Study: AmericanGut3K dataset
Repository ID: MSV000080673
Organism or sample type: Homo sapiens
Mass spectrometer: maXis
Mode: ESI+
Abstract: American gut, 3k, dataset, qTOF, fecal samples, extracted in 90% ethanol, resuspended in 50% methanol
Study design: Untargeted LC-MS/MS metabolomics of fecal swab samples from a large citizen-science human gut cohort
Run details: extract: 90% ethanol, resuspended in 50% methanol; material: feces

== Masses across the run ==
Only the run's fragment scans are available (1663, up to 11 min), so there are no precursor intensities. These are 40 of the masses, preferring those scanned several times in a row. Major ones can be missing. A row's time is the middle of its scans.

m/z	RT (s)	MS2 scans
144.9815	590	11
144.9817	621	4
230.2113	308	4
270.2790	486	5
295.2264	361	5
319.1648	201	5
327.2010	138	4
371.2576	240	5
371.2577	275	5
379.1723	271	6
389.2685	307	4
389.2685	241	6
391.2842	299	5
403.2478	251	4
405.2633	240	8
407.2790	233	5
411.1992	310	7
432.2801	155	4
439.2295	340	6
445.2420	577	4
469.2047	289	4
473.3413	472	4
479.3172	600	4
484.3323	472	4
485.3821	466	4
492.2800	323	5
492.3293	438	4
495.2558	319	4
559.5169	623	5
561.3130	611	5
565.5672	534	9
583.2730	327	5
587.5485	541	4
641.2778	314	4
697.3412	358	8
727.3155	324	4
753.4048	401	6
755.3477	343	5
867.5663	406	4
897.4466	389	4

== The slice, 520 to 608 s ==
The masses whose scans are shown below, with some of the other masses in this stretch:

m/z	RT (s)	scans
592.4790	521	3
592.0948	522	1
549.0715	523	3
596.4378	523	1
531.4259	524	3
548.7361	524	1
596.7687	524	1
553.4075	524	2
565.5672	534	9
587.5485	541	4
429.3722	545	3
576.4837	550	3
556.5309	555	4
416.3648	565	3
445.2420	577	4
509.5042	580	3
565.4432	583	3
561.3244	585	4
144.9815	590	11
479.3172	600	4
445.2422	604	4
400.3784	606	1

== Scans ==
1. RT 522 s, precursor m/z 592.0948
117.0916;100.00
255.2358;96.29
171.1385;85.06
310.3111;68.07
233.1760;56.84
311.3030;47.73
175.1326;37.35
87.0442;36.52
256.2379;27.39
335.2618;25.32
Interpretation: Fragments with one fitting formula: 87.0442 C4H7O2+.

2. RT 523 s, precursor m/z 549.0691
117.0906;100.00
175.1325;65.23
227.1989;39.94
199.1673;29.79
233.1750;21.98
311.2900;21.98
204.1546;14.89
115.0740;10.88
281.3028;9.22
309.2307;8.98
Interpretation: Fragments with one fitting formula: 117.0906 C6H13O2+.

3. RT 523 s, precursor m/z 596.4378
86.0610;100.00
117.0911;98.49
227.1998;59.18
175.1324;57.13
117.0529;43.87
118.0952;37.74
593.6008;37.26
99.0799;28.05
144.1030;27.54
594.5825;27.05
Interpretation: Fragments with one fitting formula: 99.0799 C6H11O+.

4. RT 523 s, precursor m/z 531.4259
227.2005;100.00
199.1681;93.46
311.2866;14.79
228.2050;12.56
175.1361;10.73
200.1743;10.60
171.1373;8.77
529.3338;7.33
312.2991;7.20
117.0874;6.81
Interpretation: The ion is C30H59O7+. A better scan would help confirm this. Estimated probability 0.93.

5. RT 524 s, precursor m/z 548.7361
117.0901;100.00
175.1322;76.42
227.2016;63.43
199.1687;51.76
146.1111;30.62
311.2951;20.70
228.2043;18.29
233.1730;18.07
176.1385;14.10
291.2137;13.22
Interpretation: Fragments with one fitting formula: 117.0901 C6H13O2+.

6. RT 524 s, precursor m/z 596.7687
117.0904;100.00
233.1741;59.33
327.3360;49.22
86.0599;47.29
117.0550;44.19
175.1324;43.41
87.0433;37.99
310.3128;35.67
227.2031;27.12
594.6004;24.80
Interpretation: Fragments with one fitting formula: 117.0904 C6H13O2+, 87.0433 C4H7O2+, 86.0599 C4H8NO+.

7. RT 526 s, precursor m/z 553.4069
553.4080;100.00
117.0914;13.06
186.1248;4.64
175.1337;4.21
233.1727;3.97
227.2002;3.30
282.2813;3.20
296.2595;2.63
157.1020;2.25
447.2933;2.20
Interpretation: Tentative composition C30H58NaO7+. Another ion of the same compound would help confirm this.

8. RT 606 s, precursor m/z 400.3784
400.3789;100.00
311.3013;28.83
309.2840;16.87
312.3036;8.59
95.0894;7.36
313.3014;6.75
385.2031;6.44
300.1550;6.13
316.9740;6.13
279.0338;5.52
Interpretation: The ion is C24H50NO3+. A better scan would help confirm this.

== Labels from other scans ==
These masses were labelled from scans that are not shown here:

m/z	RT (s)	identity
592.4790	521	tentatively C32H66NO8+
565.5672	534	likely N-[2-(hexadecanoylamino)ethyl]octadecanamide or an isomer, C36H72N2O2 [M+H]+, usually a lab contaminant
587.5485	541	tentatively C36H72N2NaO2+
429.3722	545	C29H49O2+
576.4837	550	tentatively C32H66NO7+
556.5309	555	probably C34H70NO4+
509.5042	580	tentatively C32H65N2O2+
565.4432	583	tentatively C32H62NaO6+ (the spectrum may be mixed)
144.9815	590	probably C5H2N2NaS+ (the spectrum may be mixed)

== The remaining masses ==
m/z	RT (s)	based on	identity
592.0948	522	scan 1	unlabelled
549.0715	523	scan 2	unlabelled
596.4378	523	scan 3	unlabelled
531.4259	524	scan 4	probably C30H59O7+
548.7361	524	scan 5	unlabelled
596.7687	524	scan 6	unlabelled
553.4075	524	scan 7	tentatively C30H58NaO7+
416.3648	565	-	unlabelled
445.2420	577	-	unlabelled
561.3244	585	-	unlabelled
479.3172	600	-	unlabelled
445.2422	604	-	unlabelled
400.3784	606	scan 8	probably C24H50NO3+